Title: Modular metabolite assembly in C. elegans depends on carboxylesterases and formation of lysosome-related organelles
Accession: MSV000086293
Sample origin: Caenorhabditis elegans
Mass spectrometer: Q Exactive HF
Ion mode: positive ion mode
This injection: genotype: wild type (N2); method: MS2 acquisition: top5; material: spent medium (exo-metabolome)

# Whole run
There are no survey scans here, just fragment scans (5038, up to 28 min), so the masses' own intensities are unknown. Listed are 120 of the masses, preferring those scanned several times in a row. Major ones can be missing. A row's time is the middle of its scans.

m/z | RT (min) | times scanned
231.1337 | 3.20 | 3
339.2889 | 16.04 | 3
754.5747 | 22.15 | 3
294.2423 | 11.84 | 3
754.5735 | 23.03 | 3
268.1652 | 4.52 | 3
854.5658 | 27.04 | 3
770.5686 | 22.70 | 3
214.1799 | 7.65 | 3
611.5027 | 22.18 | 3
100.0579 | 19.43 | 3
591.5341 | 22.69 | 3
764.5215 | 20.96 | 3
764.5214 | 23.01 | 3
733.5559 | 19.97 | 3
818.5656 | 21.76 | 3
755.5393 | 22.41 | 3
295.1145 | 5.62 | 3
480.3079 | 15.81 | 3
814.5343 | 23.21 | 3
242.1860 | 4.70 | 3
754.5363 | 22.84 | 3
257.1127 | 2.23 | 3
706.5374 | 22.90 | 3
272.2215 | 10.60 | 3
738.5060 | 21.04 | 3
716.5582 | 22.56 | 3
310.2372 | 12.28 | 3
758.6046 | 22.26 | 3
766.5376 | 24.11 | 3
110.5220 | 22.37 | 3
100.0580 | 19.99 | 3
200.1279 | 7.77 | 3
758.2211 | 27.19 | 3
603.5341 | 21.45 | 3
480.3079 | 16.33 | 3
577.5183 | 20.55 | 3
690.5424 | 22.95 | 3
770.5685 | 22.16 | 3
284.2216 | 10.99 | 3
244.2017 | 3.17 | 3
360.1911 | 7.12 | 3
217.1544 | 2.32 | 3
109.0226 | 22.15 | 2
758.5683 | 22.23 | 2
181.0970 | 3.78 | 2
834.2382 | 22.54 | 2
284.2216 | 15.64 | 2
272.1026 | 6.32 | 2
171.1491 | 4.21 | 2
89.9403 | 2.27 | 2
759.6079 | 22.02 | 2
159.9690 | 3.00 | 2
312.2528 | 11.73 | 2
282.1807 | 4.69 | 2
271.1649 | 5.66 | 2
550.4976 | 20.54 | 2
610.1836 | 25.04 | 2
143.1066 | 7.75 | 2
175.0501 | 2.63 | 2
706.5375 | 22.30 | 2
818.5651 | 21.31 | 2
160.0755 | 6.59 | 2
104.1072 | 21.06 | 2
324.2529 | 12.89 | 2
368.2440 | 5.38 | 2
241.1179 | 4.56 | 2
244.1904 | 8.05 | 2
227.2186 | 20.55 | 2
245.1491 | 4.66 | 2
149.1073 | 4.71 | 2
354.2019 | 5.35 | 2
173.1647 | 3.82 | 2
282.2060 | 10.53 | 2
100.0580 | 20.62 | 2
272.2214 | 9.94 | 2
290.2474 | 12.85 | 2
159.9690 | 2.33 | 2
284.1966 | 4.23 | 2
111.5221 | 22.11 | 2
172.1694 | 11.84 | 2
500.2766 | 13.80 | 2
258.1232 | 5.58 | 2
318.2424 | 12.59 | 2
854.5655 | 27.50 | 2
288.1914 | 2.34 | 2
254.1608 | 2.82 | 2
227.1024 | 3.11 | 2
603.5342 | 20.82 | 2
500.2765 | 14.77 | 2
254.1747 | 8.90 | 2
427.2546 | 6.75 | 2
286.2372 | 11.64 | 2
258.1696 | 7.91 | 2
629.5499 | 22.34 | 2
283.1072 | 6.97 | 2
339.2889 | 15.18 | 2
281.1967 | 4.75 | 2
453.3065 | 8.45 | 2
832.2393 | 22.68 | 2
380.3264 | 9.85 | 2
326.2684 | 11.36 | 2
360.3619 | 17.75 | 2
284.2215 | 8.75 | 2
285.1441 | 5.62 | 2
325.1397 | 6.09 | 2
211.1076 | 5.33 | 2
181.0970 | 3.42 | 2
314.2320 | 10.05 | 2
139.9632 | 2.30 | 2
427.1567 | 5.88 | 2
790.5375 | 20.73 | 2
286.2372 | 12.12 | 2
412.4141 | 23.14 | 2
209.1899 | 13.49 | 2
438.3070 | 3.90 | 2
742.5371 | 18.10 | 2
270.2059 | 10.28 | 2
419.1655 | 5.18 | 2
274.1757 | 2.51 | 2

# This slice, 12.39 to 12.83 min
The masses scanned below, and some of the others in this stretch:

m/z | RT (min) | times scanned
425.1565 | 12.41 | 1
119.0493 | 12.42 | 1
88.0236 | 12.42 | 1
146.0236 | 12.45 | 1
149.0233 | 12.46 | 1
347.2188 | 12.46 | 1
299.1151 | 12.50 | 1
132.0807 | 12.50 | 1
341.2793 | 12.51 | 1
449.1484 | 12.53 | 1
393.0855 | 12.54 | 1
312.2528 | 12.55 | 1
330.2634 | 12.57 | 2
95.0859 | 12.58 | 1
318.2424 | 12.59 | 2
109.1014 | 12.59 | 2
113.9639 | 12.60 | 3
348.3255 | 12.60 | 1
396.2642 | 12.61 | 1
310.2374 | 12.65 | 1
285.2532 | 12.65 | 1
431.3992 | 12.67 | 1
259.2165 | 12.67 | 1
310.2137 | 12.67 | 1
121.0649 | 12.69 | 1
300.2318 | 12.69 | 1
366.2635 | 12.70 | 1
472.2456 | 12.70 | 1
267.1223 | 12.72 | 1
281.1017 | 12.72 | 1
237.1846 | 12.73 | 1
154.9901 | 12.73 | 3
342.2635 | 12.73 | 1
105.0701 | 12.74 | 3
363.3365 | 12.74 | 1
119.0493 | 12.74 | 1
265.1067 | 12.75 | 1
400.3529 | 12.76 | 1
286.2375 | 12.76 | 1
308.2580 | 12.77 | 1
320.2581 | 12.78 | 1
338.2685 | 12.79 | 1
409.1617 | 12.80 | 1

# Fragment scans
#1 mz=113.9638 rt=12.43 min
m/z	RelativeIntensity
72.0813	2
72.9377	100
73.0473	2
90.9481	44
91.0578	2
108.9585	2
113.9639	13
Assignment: Likely iron adduct ion: FeC2H4NO+.

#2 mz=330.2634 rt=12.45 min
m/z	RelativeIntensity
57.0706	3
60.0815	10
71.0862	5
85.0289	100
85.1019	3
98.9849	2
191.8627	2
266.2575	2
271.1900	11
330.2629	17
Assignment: Fragments are those of a acylcarnitine. Mass fits CAR 11:0, C18H35NO4, as [M+H]+.

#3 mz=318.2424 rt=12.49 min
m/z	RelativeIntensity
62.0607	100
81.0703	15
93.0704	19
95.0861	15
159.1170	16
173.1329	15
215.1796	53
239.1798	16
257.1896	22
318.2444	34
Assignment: Lipid: NAE 18:5 (C20H31NO2, [M+H]+). Double-bond position and branching are not determined.

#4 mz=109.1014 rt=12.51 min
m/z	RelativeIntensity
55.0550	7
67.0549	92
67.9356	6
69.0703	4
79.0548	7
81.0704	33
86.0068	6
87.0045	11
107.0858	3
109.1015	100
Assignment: The ion is C8H13+.

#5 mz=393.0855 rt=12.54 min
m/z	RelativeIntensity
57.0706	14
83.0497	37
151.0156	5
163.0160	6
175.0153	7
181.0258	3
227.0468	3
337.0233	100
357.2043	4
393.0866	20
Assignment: Neutral losses: C4H8 to 337.0233. Low-mass fragments fit 83.0497 C5H7O+. No formula scored well. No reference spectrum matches.

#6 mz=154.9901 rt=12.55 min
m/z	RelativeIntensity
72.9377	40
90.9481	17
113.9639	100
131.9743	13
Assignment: Likely inorganic or metal-containing ion.

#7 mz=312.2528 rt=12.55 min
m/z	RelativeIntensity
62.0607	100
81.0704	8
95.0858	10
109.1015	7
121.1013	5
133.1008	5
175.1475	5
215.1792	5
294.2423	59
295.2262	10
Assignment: Neutral losses: H2O to 294.2423. A weak lead: NAE 16:2;O, C18H33NO3, [M+H]+.

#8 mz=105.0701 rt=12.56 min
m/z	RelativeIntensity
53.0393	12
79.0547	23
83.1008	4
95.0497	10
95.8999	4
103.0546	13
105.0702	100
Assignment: The ion is C8H9+.

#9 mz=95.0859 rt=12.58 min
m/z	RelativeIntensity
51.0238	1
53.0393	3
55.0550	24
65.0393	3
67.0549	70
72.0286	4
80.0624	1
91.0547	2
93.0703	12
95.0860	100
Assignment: The ion is C7H11+.
Possible structures for C7H12O [M+H-H2O]+ (probability): 2E,4Z-Heptadien-1-ol, CCC=CC=CCO, p=0.13 | none of these, p=0.87

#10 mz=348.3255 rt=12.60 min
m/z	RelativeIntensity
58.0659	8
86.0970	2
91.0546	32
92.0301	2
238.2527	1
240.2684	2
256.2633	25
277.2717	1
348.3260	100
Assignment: Likely formula C23H42NO ([M]+, ion C23H42NO+). Likely class: Benzene and substituted derivatives.
Possible structures for C23H42NO [M]+ (probability): C[N+](C)(CCCCCCCCCCCCCCO)Cc1ccccc1 (in silico), p=0.18 | none of these, p=0.82

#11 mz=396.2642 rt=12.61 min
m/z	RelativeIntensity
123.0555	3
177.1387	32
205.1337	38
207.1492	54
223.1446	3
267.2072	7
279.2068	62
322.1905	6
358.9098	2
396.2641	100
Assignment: Best ion formula, uncertain: C24H34N3O2+.

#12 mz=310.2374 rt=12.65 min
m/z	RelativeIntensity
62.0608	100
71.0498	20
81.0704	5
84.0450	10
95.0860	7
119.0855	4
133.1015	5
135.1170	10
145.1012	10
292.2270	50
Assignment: The ion is C18H32NO3+.

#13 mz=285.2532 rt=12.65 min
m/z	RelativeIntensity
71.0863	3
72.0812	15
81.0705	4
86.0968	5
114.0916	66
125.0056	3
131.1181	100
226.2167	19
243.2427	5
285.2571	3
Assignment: Likely formula C16H32N2O2 ([M+H]+, ion C16H33N2O2+).
Possible structures for C16H32N2O2 [M+H]+ (probability): CCCCCCCCCC(=O)NCCCCNC(C)=O (in silico), p=0.21 | none of these, p=0.79

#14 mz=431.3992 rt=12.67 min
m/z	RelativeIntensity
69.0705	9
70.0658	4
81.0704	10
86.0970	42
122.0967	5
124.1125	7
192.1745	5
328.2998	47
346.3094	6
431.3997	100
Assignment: The ion is C28H51N2O+.

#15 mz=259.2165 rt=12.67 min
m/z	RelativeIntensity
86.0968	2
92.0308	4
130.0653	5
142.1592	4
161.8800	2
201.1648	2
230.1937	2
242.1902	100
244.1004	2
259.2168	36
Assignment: Likely formula C17H26N2 ([M+H]+, ion C17H27N2+).

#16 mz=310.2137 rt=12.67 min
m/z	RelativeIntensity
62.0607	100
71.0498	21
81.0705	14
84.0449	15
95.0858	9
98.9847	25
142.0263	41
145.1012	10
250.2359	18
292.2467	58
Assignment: Low-mass fragments fit 145.1012 C11H13+, 84.0449 C4H6NO+, 81.0705 C6H9+, 71.0498 C4H7O+, 62.0607 C2H8NO+. No formula scored well. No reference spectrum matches.

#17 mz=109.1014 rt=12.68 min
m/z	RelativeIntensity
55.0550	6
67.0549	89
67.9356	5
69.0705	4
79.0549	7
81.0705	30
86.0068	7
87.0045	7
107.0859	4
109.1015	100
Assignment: The ion is C8H13+.

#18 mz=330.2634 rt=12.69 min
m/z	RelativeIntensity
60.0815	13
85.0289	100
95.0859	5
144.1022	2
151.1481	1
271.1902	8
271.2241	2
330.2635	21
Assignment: [M+H]+ of CAR 11:0, C18H35NO4 (rule-based lipid annotation). The spectrum gives chain length, not branching or attachment site.

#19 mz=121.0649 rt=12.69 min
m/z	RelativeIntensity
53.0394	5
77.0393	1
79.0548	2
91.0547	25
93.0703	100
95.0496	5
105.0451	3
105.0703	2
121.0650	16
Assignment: The ion is C8H9O+. Likely class: Benzene and substituted derivatives.

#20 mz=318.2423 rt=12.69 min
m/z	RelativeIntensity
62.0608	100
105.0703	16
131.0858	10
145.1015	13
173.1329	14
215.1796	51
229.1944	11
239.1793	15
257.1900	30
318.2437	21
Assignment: NAE 18:5, C20H31NO2, [M+H]+; N-acylethanolamine by its class-specific fragments. The chain is known only by its carbons and double bonds.

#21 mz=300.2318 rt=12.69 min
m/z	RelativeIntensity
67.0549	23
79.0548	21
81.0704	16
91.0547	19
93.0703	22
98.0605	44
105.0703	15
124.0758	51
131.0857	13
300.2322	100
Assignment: The ion is C20H30NO+.

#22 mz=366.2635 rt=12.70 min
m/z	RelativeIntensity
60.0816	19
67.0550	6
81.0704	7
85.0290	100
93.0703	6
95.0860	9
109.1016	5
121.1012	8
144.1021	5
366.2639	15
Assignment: A weak lead: CAR 14:3, C21H35NO4, [M+H]+.

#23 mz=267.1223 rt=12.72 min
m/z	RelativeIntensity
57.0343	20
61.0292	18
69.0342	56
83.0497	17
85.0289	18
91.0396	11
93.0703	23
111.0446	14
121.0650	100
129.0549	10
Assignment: The ion is C14H19O5+.
Possible structures for C14H20O6 [M+H-H2O]+ (probability): Cc1ccc(C2OC(CO)C(O)C(C(O)CO)O2)cc1, p=0.05 | Cc1ccc(C2OCC(O)C(C(O)C(O)CO)O2)cc1, p=0.05 | none of these, p=0.90

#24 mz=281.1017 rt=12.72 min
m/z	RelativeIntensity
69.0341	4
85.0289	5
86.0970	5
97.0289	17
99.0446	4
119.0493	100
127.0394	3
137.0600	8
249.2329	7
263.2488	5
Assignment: The ion is C14H17O6+.

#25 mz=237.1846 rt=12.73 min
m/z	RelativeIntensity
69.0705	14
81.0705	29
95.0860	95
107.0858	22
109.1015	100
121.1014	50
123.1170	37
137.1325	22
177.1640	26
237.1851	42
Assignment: The ion is C15H25O2+.

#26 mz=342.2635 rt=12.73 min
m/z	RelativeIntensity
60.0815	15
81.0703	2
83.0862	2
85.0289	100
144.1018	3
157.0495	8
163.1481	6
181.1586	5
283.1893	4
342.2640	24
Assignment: The ion is C19H36NO4+. Likely class: Fatty Acyls.

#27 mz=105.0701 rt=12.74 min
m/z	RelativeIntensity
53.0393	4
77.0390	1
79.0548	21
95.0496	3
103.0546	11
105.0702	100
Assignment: The ion is C8H9+.

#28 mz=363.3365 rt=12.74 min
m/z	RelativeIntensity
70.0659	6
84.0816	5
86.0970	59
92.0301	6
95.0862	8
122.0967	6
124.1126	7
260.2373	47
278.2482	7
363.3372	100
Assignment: The ion is C23H43N2O+.

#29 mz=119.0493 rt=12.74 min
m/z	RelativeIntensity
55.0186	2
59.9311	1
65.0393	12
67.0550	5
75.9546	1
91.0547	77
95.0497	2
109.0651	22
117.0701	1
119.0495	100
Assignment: The ion is C8H7O+.

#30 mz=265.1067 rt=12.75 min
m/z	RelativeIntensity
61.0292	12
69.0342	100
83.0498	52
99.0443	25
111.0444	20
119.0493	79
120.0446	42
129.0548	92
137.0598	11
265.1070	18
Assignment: The ion is C14H17O5+.

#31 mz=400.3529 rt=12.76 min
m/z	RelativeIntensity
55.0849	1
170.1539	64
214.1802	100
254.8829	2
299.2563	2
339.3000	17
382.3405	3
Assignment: Likely formula C22H45N3O3 ([M+H]+, ion C22H46N3O3+). Likely class: Fatty Acyls.
Possible structures for C22H45N3O3 [M+H]+ (probability): CCCCCCCC(=O)NCCN(CCO)CCNC(=O)CCCCCCC, p=0.21 | CCCCCCCC(=O)NCCNCCN(CCO)C(=O)CCCCCCC (in silico), p=0.03 | none of these, p=0.76

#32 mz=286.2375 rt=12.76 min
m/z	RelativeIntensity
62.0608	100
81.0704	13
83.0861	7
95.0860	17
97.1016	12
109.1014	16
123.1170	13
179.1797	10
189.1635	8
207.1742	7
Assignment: Likely formula C16H31NO3 ([M+H]+, ion C16H32NO3+). Likely class: Organonitrogen compounds.

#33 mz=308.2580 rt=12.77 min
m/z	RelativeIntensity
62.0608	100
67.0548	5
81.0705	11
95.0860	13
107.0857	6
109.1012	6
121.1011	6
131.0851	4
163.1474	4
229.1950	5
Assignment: Level 3: NAE 17:3 | C19H33NO2 | [M+H]+. The chain is known only by its carbons and double bonds.

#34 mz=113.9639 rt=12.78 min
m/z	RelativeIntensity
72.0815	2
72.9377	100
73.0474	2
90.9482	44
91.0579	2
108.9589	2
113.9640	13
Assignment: Likely iron adduct ion: FeC2H4NO+.

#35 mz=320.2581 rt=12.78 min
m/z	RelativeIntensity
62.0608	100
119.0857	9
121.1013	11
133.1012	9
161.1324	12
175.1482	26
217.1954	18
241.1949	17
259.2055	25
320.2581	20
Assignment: NAE 18:4, C20H33NO2, [M+H]+; N-acylethanolamine by its class-specific fragments. Double-bond position and branching are not determined.

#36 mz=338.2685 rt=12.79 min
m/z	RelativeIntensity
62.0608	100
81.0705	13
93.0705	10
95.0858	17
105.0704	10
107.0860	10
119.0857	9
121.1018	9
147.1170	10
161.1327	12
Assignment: A weak lead: NAE 18:3;O, C20H35NO3, [M+H]+.

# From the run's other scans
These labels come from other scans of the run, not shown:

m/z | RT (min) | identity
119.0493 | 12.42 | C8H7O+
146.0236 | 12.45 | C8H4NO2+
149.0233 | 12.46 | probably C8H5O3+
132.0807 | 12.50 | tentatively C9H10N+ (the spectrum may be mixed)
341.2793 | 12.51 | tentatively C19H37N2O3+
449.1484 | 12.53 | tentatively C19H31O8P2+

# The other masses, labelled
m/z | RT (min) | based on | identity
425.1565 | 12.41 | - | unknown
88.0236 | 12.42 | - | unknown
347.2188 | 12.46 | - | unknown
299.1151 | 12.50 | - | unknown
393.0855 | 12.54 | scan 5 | unknown
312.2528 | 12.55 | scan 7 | tentatively NAE 16:2;O, C18H33NO3 [M+H]+
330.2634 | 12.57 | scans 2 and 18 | CAR 11:0, C18H35NO4 [M+H]+
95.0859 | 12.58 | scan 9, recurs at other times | C7H11+ (perhaps background, or a peak's tail)
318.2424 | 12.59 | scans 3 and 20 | NAE 18:5, C20H31NO2 [M+H]+
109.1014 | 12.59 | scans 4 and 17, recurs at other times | C8H13+ (perhaps background, or a peak's tail)
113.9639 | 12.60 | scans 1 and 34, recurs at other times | probably an iron adduct ion (perhaps background, or a peak's tail)
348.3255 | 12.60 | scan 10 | probably C23H42NO [M]+
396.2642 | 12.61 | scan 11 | tentatively C24H34N3O2+
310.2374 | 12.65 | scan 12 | C18H32NO3+
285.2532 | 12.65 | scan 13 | probably C16H32N2O2 [M+H]+
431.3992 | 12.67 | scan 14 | C28H51N2O+
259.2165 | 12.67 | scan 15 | probably C17H26N2 [M+H]+
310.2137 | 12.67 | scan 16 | unknown
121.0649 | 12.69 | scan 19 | C8H9O+
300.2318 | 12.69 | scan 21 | C20H30NO+
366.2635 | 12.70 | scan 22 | tentatively CAR 14:3, C21H35NO4 [M+H]+
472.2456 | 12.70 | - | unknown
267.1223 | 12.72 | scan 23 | C14H19O5+
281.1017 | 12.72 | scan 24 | C14H17O6+
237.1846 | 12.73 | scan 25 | C15H25O2+
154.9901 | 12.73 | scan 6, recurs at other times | probably an inorganic or metal-containing ion (perhaps background, or a peak's tail)
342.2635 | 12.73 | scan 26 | C19H36NO4+
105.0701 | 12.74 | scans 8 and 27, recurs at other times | C8H9+ (perhaps background, or a peak's tail)
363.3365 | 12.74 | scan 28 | C23H43N2O+
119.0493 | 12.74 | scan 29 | C8H7O+
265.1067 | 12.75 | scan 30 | C14H17O5+
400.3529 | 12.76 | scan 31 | probably C22H45N3O3 [M+H]+
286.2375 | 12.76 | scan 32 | probably C16H31NO3 [M+H]+
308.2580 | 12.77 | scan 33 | NAE 17:3, C19H33NO2 [M+H]+
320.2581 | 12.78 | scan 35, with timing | NAE 18:4, C20H33NO2 [M+H]+, though it may just be [M+H-H2O]+ of the molecule that gives 338.2685 (tentatively NAE 18:3;O)
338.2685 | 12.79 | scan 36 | tentatively NAE 18:3;O, C20H35NO3 [M+H]+
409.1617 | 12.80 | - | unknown